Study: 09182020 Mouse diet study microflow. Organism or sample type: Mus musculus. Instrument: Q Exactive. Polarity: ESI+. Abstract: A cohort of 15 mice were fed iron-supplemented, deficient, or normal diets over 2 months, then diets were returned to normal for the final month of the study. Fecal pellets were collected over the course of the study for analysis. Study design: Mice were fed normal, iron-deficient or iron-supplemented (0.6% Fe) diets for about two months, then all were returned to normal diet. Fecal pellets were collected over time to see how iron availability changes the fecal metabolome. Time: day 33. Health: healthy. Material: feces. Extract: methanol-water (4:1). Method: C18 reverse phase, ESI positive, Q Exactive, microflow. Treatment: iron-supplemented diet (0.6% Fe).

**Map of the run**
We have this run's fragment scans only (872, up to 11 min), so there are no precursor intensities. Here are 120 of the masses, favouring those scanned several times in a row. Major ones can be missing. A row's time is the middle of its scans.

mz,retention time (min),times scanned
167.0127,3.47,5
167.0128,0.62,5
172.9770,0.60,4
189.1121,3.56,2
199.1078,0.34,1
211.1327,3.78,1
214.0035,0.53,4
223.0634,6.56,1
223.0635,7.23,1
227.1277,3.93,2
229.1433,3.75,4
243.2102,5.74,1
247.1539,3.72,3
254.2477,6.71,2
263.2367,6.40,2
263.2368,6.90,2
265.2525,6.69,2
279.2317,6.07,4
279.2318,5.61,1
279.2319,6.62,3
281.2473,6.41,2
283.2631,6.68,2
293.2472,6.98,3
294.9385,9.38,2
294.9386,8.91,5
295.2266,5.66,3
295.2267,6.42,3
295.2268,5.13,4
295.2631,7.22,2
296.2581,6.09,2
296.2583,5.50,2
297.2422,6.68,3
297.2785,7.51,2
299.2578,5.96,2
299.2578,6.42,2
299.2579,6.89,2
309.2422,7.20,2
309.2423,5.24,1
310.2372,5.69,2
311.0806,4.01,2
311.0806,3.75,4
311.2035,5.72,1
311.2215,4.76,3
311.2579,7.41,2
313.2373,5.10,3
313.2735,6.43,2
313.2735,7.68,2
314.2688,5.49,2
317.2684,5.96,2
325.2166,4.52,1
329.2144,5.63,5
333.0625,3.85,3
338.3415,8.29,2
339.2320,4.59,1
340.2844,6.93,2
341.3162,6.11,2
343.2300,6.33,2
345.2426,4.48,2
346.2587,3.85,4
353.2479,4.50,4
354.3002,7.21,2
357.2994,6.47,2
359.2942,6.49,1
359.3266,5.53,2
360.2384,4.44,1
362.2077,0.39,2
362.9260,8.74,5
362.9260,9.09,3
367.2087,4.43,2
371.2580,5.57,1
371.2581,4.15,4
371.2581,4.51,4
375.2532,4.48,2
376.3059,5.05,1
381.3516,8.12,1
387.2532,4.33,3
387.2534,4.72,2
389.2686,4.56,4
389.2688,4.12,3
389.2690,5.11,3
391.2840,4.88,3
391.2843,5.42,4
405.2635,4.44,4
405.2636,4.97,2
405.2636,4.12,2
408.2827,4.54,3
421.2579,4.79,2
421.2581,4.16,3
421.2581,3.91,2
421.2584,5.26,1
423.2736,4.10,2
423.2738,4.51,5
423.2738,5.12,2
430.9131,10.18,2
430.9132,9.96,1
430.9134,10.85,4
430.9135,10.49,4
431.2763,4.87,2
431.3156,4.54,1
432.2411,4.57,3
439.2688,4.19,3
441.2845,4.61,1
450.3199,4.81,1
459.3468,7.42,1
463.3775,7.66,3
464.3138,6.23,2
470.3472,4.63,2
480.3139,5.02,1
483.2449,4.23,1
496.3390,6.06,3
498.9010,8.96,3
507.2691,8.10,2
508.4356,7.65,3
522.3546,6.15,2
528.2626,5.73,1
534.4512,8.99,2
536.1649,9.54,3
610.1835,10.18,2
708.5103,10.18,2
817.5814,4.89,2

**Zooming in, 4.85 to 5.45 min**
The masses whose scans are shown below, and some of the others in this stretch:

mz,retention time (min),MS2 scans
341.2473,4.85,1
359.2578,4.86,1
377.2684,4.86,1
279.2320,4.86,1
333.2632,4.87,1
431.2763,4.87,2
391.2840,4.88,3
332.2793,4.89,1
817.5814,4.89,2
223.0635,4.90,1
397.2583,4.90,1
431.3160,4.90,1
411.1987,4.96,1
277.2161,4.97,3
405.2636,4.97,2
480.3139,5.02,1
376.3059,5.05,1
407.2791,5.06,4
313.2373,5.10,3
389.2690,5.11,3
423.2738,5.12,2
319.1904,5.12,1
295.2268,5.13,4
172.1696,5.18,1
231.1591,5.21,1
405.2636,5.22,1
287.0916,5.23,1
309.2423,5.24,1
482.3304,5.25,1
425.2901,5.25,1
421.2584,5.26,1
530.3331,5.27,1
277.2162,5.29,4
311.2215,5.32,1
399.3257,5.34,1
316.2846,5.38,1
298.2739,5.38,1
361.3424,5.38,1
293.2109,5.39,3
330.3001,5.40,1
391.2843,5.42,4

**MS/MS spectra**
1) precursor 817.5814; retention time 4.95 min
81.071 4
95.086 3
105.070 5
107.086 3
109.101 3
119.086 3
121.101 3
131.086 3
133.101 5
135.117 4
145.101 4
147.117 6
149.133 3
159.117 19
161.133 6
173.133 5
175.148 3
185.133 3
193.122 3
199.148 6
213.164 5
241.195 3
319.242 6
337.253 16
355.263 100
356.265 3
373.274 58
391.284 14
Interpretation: The ion is C48H81O10+. Estimated probability 1.00. Likely class: Steroids and steroid derivatives.
Annotated peaks: 81.071 C6H9+ | 105.070 C8H9+ | 145.101 C11H13+ | 147.117 C11H15+ | 159.117 C12H15+ | 161.133 C12H17+ | 173.133 C13H17+ | 199.148 C15H19+ | 213.164 C16H21+ | 337.253 C24H33O+ | 355.263 C24H35O2+ | 373.274 C24H37O3+ | 391.284 C24H39O4+

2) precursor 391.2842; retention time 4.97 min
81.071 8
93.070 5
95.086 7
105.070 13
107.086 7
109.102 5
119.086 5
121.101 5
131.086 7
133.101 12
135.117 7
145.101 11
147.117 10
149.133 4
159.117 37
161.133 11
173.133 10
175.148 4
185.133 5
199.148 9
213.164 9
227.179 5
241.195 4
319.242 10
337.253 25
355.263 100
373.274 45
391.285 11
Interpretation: Likely formula C24H38O4 ([M+H]+, ion C24H39O4+). Estimated probability 0.81.
Annotated peaks: 81.071 C6H9+ | 93.070 C7H9+ | 95.086 C7H11+ | 105.070 C8H9+ | 107.086 C8H11+ | 109.102 C8H13+ | 119.086 C9H11+ | 131.086 C10H11+ | 145.101 C11H13+ | 147.117 C11H15+ | 149.133 C11H17+ | 159.117 C12H15+ | 161.133 C12H17+ | 173.133 C13H17+ | 175.148 C13H19+ | 185.133 C14H17+ | 199.148 C15H19+ | 213.164 C16H21+ | 227.179 C17H23+ | 241.195 C18H25+ | 319.242 C24H31+ | 337.253 C24H33O+ | 355.263 C24H35O2+ | 373.274 C24H37O3+ | 391.285 C24H39O4+ precursor
Structure candidates for C24H38O4 [M+H]+, most likely first: CC(CCC(=O)O)C1CCC2C3CC(=O)C4CC(O)CCC4(C)C3CCC12C 0.09 | 3beta,7beta-Dihydroxychol-5-en-24-oic Acid, CC(CCC(=O)O)C1CCC2C3C(O)C=C4CC(O)CCC4(C)C3CCC12C 0.05 | other 0.86

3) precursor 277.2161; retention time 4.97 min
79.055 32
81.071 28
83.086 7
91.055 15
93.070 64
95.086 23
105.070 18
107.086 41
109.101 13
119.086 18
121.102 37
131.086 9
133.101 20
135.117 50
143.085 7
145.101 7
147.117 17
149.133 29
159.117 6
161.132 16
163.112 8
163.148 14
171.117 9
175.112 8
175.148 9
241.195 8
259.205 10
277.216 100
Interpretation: The ion is C18H29O2+. Estimated probability 1.00.
Annotated peaks: 79.055 C6H7+ | 81.071 C6H9+ | 83.086 C6H11+ | 91.055 C7H7+ | 93.070 C7H9+ | 95.086 C7H11+ | 105.070 C8H9+ | 107.086 C8H11+ | 109.101 C8H13+ | 119.086 C9H11+ | 131.086 C10H11+ | 143.085 C11H11+ | 145.101 C11H13+ | 147.117 C11H15+ | 149.133 C11H17+ | 159.117 C12H15+ | 161.132 C12H17+ | 163.112 C11H15O+ | 163.148 C12H19+ | 175.112 C12H15O+ | 175.148 C13H19+ | 241.195 C18H25+ | 277.216 C18H29O2+ precursor

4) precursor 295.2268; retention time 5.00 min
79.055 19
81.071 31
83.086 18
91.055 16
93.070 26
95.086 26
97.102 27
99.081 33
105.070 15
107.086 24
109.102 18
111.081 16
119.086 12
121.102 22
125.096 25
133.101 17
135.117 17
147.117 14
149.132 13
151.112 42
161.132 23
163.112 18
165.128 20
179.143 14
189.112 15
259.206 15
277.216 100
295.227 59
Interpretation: The ion is C18H31O3+. Estimated probability 1.00.
Annotated peaks: 79.055 C6H7+ | 81.071 C6H9+ | 83.086 C6H11+ | 91.055 C7H7+ | 93.070 C7H9+ | 95.086 C7H11+ | 97.102 C7H13+ | 99.081 C6H11O+ | 105.070 C8H9+ | 107.086 C8H11+ | 109.102 C8H13+ | 111.081 C7H11O+ | 119.086 C9H11+ | 125.096 C8H13O+ | 147.117 C11H15+ | 149.132 C11H17+ | 151.112 C10H15O+ | 161.132 C12H17+ | 163.112 C11H15O+ | 165.128 C11H17O+ | 179.143 C12H19O+ | 259.206 C18H27O+ | 277.216 C18H29O2+ | 295.227 C18H31O3+ precursor

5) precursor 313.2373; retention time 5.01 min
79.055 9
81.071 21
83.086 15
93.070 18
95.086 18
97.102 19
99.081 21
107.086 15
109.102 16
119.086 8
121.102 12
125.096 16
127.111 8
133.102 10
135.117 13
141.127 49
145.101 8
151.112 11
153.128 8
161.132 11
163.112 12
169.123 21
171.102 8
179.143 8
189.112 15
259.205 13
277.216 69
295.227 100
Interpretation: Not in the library, but it fragments like FA 18:2;O offset by +15.9949 = +O. So [M+H]+ of C18H32O4. The link is tentative.
Annotated peaks: 79.055 C6H7+ | 81.071 C6H9+ | 83.086 C6H11+ | 93.070 C7H9+ | 95.086 C7H11+ | 97.102 C7H13+ | 99.081 C6H11O+ | 107.086 C8H11+ | 109.102 C8H13+ | 119.086 C9H11+ | 125.096 C8H13O+ | 127.111 C8H15O+ | 145.101 C11H13+ | 151.112 C10H15O+ | 153.128 C10H17O+ | 161.132 C12H17+ | 163.112 C11H15O+ | 169.123 C10H17O2+ | 179.143 C12H19O+ | 277.216 C18H29O2+ | 295.227 C18H31O3+

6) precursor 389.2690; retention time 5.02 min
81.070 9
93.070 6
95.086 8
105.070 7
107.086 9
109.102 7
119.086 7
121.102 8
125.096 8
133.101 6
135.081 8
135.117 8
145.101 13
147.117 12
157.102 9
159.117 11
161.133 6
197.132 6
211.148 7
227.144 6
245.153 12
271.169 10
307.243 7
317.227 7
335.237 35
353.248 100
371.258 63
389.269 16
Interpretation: The ion is C24H37O4+. Estimated probability 1.00.
Annotated peaks: 81.070 C6H9+ | 93.070 C7H9+ | 95.086 C7H11+ | 105.070 C8H9+ | 107.086 C8H11+ | 109.102 C8H13+ | 119.086 C9H11+ | 125.096 C8H13O+ | 135.081 C9H11O+ | 145.101 C11H13+ | 147.117 C11H15+ | 157.102 C12H13+ | 159.117 C12H15+ | 161.133 C12H17+ | 211.148 C16H19+ | 227.144 C16H19O+ | 245.153 C16H21O2+ | 271.169 C18H23O2+ | 307.243 C23H31+ | 317.227 C24H29+ | 335.237 C24H31O+ | 353.248 C24H33O2+ | 371.258 C24H35O3+ | 389.269 C24H37O4+ precursor

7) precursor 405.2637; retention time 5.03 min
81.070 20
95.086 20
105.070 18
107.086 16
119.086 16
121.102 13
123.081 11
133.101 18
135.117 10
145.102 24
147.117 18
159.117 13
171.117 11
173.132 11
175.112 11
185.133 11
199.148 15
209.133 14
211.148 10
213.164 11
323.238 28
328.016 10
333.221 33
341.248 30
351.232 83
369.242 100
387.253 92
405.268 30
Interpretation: The ion is C24H37O5+. Estimated probability 1.00.
Annotated peaks: 81.070 C6H9+ | 95.086 C7H11+ | 105.070 C8H9+ | 107.086 C8H11+ | 119.086 C9H11+ | 123.081 C8H11O+ | 145.102 C11H13+ | 147.117 C11H15+ | 159.117 C12H15+ | 171.117 C13H15+ | 173.132 C13H17+ | 175.112 C12H15O+ | 185.133 C14H17+ | 199.148 C15H19+ | 209.133 C16H17+ | 211.148 C16H19+ | 213.164 C16H21+ | 323.238 C23H31O+ | 333.221 C24H29O+ | 341.248 C23H33O2+ | 351.232 C24H31O2+ | 369.242 C24H33O3+ | 387.253 C24H35O4+ | 405.268 C24H37O5+ precursor

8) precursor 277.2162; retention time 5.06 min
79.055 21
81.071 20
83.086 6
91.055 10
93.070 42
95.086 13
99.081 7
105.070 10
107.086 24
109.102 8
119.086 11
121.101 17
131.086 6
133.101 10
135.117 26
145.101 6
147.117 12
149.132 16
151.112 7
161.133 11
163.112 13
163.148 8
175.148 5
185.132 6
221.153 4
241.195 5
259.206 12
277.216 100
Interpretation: The ion is C18H29O2+. Estimated probability 1.00.
Annotated peaks: 79.055 C6H7+ | 81.071 C6H9+ | 83.086 C6H11+ | 91.055 C7H7+ | 93.070 C7H9+ | 95.086 C7H11+ | 99.081 C6H11O+ | 105.070 C8H9+ | 107.086 C8H11+ | 109.102 C8H13+ | 119.086 C9H11+ | 131.086 C10H11+ | 145.101 C11H13+ | 147.117 C11H15+ | 149.132 C11H17+ | 151.112 C10H15O+ | 161.133 C12H17+ | 163.112 C11H15O+ | 163.148 C12H19+ | 175.148 C13H19+ | 221.153 C14H21O2+ | 241.195 C18H25+ | 259.206 C18H27O+ | 277.216 C18H29O2+ precursor

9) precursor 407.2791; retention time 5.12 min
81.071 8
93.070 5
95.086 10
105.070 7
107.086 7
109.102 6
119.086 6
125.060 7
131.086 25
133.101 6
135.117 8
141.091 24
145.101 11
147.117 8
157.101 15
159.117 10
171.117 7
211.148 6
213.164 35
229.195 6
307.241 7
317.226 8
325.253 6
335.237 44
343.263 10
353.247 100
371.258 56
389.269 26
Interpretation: [M+H]+ of C24H38O5. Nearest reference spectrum 3-alpha-7-beta-12-keto, CC(CCC(=O)O)C1CCC2C3C(O)CC4CC(O)CCC4(C)C3CC(=O)C12C; the fit is partial, so an isomer is as likely. The spectrum does not separate it from CC(CCC(=O)O)C1CCC2C3C(=O)C(O)C4CC(O)CCC4(C)C3CCC12C.
Annotated peaks: 81.071 C6H9+ | 93.070 C7H9+ | 95.086 C7H11+ | 105.070 C8H9+ | 107.086 C8H11+ | 109.102 C8H13+ | 119.086 C9H11+ | 131.086 C10H11+ | 145.101 C11H13+ | 147.117 C11H15+ | 157.101 C12H13+ | 159.117 C12H15+ | 171.117 C13H15+ | 211.148 C16H19+ | 213.164 C16H21+ | 317.226 C24H29+ | 325.253 C23H33O+ | 335.237 C24H31O+ | 343.263 C23H35O2+ | 353.247 C24H33O2+ | 371.258 C24H35O3+ | 389.269 C24H37O4+

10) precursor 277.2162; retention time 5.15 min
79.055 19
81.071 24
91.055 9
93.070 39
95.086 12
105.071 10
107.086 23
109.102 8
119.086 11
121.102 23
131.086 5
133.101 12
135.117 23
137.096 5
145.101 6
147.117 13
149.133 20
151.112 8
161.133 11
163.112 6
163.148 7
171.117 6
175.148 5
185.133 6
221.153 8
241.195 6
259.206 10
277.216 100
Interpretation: The ion is C18H29O2+. Estimated probability 1.00.
Annotated peaks: 79.055 C6H7+ | 81.071 C6H9+ | 91.055 C7H7+ | 93.070 C7H9+ | 95.086 C7H11+ | 105.071 C8H9+ | 107.086 C8H11+ | 109.102 C8H13+ | 119.086 C9H11+ | 131.086 C10H11+ | 137.096 C9H13O+ | 145.101 C11H13+ | 147.117 C11H15+ | 149.133 C11H17+ | 151.112 C10H15O+ | 161.133 C12H17+ | 163.112 C11H15O+ | 163.148 C12H19+ | 175.148 C13H19+ | 221.153 C14H21O2+ | 259.206 C18H27O+ | 277.216 C18H29O2+ precursor

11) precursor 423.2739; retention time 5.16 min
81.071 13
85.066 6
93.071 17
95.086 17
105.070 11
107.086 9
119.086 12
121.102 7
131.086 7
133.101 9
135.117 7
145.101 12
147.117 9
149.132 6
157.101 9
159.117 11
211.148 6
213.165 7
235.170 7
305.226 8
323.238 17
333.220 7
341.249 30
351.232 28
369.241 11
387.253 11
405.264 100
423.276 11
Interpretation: Likely formula C24H38O6 ([M+H]+, ion C24H39O6+). Estimated probability 0.92.
Annotated peaks: 81.071 C6H9+ | 85.066 C5H9O+ | 93.071 C7H9+ | 95.086 C7H11+ | 105.070 C8H9+ | 107.086 C8H11+ | 119.086 C9H11+ | 131.086 C10H11+ | 145.101 C11H13+ | 147.117 C11H15+ | 149.132 C11H17+ | 157.101 C12H13+ | 159.117 C12H15+ | 211.148 C16H19+ | 213.165 C16H21+ | 235.170 C15H23O2+ | 323.238 C23H31O+ | 341.249 C23H33O2+ | 351.232 C24H31O2+ | 387.253 C24H35O4+ | 405.264 C24H37O5+ | 423.276 C24H39O6+ precursor

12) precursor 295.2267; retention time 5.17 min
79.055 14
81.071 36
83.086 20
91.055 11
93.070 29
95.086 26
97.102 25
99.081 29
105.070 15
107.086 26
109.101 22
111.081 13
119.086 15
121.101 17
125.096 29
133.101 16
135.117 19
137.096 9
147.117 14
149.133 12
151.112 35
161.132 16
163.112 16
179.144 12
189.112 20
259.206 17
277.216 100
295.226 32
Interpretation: Elutes with scan 5, and the two masses fit one molecule, C18H32O4, as [M+H]+ there and [M+H-H2O]+ here. So this ion is probably C18H31O3+.
Annotated peaks: 79.055 C6H7+ | 81.071 C6H9+ | 83.086 C6H11+ | 91.055 C7H7+ | 93.070 C7H9+ | 95.086 C7H11+ | 97.102 C7H13+ | 99.081 C6H11O+ | 105.070 C8H9+ | 107.086 C8H11+ | 109.101 C8H13+ | 111.081 C7H11O+ | 119.086 C9H11+ | 125.096 C8H13O+ | 137.096 C9H13O+ | 147.117 C11H15+ | 149.133 C11H17+ | 151.112 C10H15O+ | 161.132 C12H17+ | 163.112 C11H15O+ | 179.144 C12H19O+ | 259.206 C18H27O+ | 277.216 C18H29O2+ | 295.226 C18H31O3+ precursor

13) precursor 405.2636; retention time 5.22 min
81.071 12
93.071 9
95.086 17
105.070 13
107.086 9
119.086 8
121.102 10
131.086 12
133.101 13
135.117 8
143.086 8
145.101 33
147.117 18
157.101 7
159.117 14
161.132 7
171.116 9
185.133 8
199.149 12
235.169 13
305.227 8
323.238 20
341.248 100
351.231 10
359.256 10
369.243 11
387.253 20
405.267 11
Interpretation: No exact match. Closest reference: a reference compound, CC1(C(=O)O)CCCC2(C)C1CCC13CC(CCC21)C1(CO)OC31 ([M+H-H2O]+ 317.2111), shifted by +88.0524 (+C4H8O2). That gives C24H37O5+. The scaffold is a hypothesis.
Annotated peaks: 81.071 C6H9+ | 93.071 C7H9+ | 95.086 C7H11+ | 105.070 C8H9+ | 107.086 C8H11+ | 119.086 C9H11+ | 131.086 C10H11+ | 143.086 C11H11+ | 145.101 C11H13+ | 147.117 C11H15+ | 157.101 C12H13+ | 159.117 C12H15+ | 171.116 C13H15+ | 185.133 C14H17+ | 199.149 C15H19+ | 235.169 C15H23O2+ | 341.248 C23H33O2+ | 369.243 C24H33O3+ | 387.253 C24H35O4+ | 405.267 C24H37O5+ precursor

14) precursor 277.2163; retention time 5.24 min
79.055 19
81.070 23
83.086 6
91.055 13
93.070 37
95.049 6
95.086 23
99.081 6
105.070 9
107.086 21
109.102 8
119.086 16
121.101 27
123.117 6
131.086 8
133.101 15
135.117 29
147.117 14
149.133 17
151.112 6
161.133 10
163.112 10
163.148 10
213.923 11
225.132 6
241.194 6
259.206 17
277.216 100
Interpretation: The ion is C18H29O2+. Estimated probability 1.00.
Annotated peaks: 79.055 C6H7+ | 81.070 C6H9+ | 83.086 C6H11+ | 91.055 C7H7+ | 93.070 C7H9+ | 95.049 C6H7O+ | 95.086 C7H11+ | 99.081 C6H11O+ | 105.070 C8H9+ | 107.086 C8H11+ | 109.102 C8H13+ | 119.086 C9H11+ | 123.117 C9H15+ | 131.086 C10H11+ | 147.117 C11H15+ | 149.133 C11H17+ | 151.112 C10H15O+ | 161.133 C12H17+ | 163.112 C11H15O+ | 163.148 C12H19+ | 259.206 C18H27O+ | 277.216 C18H29O2+ precursor

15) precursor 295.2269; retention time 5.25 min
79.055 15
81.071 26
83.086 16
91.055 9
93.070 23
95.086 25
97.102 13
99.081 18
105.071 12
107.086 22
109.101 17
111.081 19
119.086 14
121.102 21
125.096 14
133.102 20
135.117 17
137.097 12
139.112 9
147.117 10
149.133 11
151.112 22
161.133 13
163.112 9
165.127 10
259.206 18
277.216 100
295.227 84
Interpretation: This mass peaks at the same time as that of scan 5, and together they fit one molecule, C18H32O4, as [M+H]+ there and [M+H-H2O]+ here. That would make the ion C18H31O3+.
Annotated peaks: 79.055 C6H7+ | 81.071 C6H9+ | 83.086 C6H11+ | 91.055 C7H7+ | 93.070 C7H9+ | 95.086 C7H11+ | 97.102 C7H13+ | 99.081 C6H11O+ | 105.071 C8H9+ | 107.086 C8H11+ | 109.101 C8H13+ | 111.081 C7H11O+ | 119.086 C9H11+ | 125.096 C8H13O+ | 137.097 C9H13O+ | 139.112 C9H15O+ | 147.117 C11H15+ | 149.133 C11H17+ | 151.112 C10H15O+ | 161.133 C12H17+ | 163.112 C11H15O+ | 165.127 C11H17O+ | 259.206 C18H27O+ | 277.216 C18H29O2+ | 295.227 C18H31O3+ precursor

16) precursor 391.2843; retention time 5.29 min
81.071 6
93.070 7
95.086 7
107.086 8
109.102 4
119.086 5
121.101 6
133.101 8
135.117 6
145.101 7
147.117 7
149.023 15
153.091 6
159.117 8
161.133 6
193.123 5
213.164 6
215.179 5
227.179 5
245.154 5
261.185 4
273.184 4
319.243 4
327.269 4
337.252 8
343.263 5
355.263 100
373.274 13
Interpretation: The ion is C24H39O4+. Estimated probability 1.00.
Annotated peaks: 81.071 C6H9+ | 93.070 C7H9+ | 95.086 C7H11+ | 107.086 C8H11+ | 109.102 C8H13+ | 119.086 C9H11+ | 145.101 C11H13+ | 147.117 C11H15+ | 149.023 C8H5O3+ | 153.091 C9H13O2+ | 159.117 C12H15+ | 161.133 C12H17+ | 193.123 C12H17O2+ | 213.164 C16H21+ | 215.179 C16H23+ | 227.179 C17H23+ | 245.154 C16H21O2+ | 261.185 C17H25O2+ | 319.243 C24H31+ | 327.269 C23H35O+ | 337.252 C24H33O+ | 343.263 C23H35O2+ | 355.263 C24H35O2+ | 373.274 C24H37O3+

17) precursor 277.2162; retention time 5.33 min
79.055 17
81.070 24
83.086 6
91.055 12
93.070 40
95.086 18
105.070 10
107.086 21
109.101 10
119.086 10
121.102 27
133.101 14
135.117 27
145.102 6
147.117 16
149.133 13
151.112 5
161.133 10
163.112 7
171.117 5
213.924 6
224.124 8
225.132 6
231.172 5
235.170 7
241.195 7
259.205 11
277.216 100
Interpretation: The ion is C18H29O2+. Estimated probability 1.00.
Annotated peaks: 79.055 C6H7+ | 81.070 C6H9+ | 83.086 C6H11+ | 91.055 C7H7+ | 93.070 C7H9+ | 95.086 C7H11+ | 105.070 C8H9+ | 107.086 C8H11+ | 109.101 C8H13+ | 119.086 C9H11+ | 145.102 C11H13+ | 147.117 C11H15+ | 149.133 C11H17+ | 151.112 C10H15O+ | 161.133 C12H17+ | 163.112 C11H15O+ | 235.170 C15H23O2+ | 241.195 C18H25+ | 277.216 C18H29O2+ precursor

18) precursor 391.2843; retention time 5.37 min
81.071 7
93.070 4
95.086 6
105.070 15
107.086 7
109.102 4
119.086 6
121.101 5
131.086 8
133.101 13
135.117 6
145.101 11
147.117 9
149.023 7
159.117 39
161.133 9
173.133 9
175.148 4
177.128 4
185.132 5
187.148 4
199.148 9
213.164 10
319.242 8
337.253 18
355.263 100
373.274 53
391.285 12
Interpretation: Likely formula C24H38O4 ([M+H]+, ion C24H39O4+). Estimated probability 0.81. Likely class: Steroids and steroid derivatives.
Annotated peaks: 81.071 C6H9+ | 95.086 C7H11+ | 105.070 C8H9+ | 107.086 C8H11+ | 109.102 C8H13+ | 119.086 C9H11+ | 131.086 C10H11+ | 145.101 C11H13+ | 147.117 C11H15+ | 149.023 C8H5O3+ | 159.117 C12H15+ | 161.133 C12H17+ | 173.133 C13H17+ | 185.132 C14H17+ | 199.148 C15H19+ | 213.164 C16H21+ | 319.242 C24H31+ | 337.253 C24H33O+ | 355.263 C24H35O2+ | 373.274 C24H37O3+ | 391.285 C24H39O4+ precursor
Structure candidates for C24H38O4 [M+H]+, most likely first: CC(CCC(=O)O)C1CCC2C3CC(=O)C4CC(O)CCC4(C)C3CCC12C 0.09 | 3beta,7beta-Dihydroxychol-5-en-24-oic Acid, CC(CCC(=O)O)C1CCC2C3C(O)C=C4CC(O)CCC4(C)C3CCC12C 0.05 | other 0.86

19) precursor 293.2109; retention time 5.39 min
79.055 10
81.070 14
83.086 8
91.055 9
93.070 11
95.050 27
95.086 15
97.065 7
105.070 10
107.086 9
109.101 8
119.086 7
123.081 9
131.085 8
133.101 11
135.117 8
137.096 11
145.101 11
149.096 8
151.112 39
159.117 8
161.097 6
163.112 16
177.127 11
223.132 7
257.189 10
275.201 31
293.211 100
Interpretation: The ion is C18H29O3+. Estimated probability 1.00.
Annotated peaks: 79.055 C6H7+ | 81.070 C6H9+ | 83.086 C6H11+ | 91.055 C7H7+ | 93.070 C7H9+ | 95.050 C6H7O+ | 95.086 C7H11+ | 97.065 C6H9O+ | 105.070 C8H9+ | 107.086 C8H11+ | 109.101 C8H13+ | 119.086 C9H11+ | 123.081 C8H11O+ | 131.085 C10H11+ | 137.096 C9H13O+ | 145.101 C11H13+ | 149.096 C10H13O+ | 151.112 C10H15O+ | 159.117 C12H15+ | 161.097 C11H13O+ | 163.112 C11H15O+ | 177.127 C12H17O+ | 275.201 C18H27O2+ | 293.211 C18H29O3+ precursor

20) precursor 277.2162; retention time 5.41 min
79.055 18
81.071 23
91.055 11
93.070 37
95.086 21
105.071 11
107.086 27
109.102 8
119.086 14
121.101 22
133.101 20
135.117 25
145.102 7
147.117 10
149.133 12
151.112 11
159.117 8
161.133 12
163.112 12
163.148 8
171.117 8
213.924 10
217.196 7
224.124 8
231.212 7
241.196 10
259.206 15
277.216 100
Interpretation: The ion is C18H29O2+. Estimated probability 1.00.
Annotated peaks: 79.055 C6H7+ | 81.071 C6H9+ | 91.055 C7H7+ | 93.070 C7H9+ | 95.086 C7H11+ | 105.071 C8H9+ | 107.086 C8H11+ | 109.102 C8H13+ | 119.086 C9H11+ | 145.102 C11H13+ | 147.117 C11H15+ | 149.133 C11H17+ | 151.112 C10H15O+ | 159.117 C12H15+ | 161.133 C12H17+ | 163.112 C11H15O+ | 163.148 C12H19+ | 217.196 C16H25+ | 231.212 C17H27+ | 241.196 C18H25+ | 259.206 C18H27O+ | 277.216 C18H29O2+ precursor

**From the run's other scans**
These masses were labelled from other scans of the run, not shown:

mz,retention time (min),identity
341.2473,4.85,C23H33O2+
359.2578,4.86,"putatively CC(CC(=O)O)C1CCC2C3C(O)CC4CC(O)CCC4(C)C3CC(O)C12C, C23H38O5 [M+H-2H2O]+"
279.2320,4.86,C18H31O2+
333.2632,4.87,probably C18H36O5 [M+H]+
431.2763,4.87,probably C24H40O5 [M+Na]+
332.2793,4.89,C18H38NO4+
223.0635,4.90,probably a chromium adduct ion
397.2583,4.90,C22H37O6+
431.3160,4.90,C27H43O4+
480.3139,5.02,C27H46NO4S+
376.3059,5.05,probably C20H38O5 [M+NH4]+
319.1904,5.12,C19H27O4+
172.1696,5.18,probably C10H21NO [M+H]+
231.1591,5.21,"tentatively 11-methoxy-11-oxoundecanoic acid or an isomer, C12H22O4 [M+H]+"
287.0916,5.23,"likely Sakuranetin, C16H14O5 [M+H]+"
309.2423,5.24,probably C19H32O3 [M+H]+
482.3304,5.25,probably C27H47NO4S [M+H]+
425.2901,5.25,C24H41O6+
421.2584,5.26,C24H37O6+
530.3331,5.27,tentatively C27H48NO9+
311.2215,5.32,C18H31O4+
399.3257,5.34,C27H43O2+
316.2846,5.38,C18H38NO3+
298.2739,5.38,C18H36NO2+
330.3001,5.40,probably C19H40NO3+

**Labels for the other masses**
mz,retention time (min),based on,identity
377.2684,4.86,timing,probably [M+H-H2O]+ of the molecule that gives 359.2578 (C23H38O5)
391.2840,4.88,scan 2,probably C24H38O4 [M+H]+
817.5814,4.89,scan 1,C48H81O10+
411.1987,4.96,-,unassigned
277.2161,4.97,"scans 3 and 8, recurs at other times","C18H29O2+ (perhaps background, or a peak's tail)"
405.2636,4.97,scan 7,C24H37O5+
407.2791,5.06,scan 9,"tentatively 3-alpha-7-beta-12-keto or an isomer, C24H38O5 [M+H]+"
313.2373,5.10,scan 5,probably C18H32O4 [M+H]+
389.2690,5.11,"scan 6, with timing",probably [M+H-H2O]+ of the molecule that gives 407.2791 (tentatively 3-alpha-7-beta-12-keto or an isomer)
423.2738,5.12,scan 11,probably C24H38O6 [M+H]+
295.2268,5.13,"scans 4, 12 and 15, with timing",probably [M+H-H2O]+ of the molecule that gives 313.2373 (C18H32O4)
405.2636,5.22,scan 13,C24H37O5+
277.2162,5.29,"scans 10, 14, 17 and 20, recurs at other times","C18H29O2+ (perhaps background, or a peak's tail)"
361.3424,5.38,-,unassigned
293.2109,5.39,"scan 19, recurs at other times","C18H29O3+ (perhaps background, or a peak's tail)"
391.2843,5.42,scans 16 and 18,probably C24H38O4 [M+H]+

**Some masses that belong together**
- At 4.86 min, 2 masses probably come from one molecule, putatively CC(CC(=O)O)C1CCC2C3C(O)CC4CC(O)CCC4(C)C3CC(O)C12C (C23H38O5): 359.2578 [M+H-2H2O]+ and 377.2684 [M+H-H2O]+.
- At 5.06 min, 2 masses probably come from one molecule, tentatively 3-alpha-7-beta-12-keto or an isomer (C24H38O5): 407.2791 [M+H]+ and 389.2690 [M+H-H2O]+.
- At 5.10 min, 2 masses probably come from one molecule, C18H32O4: 313.2373 [M+H]+ and 295.2268 [M+H-H2O]+.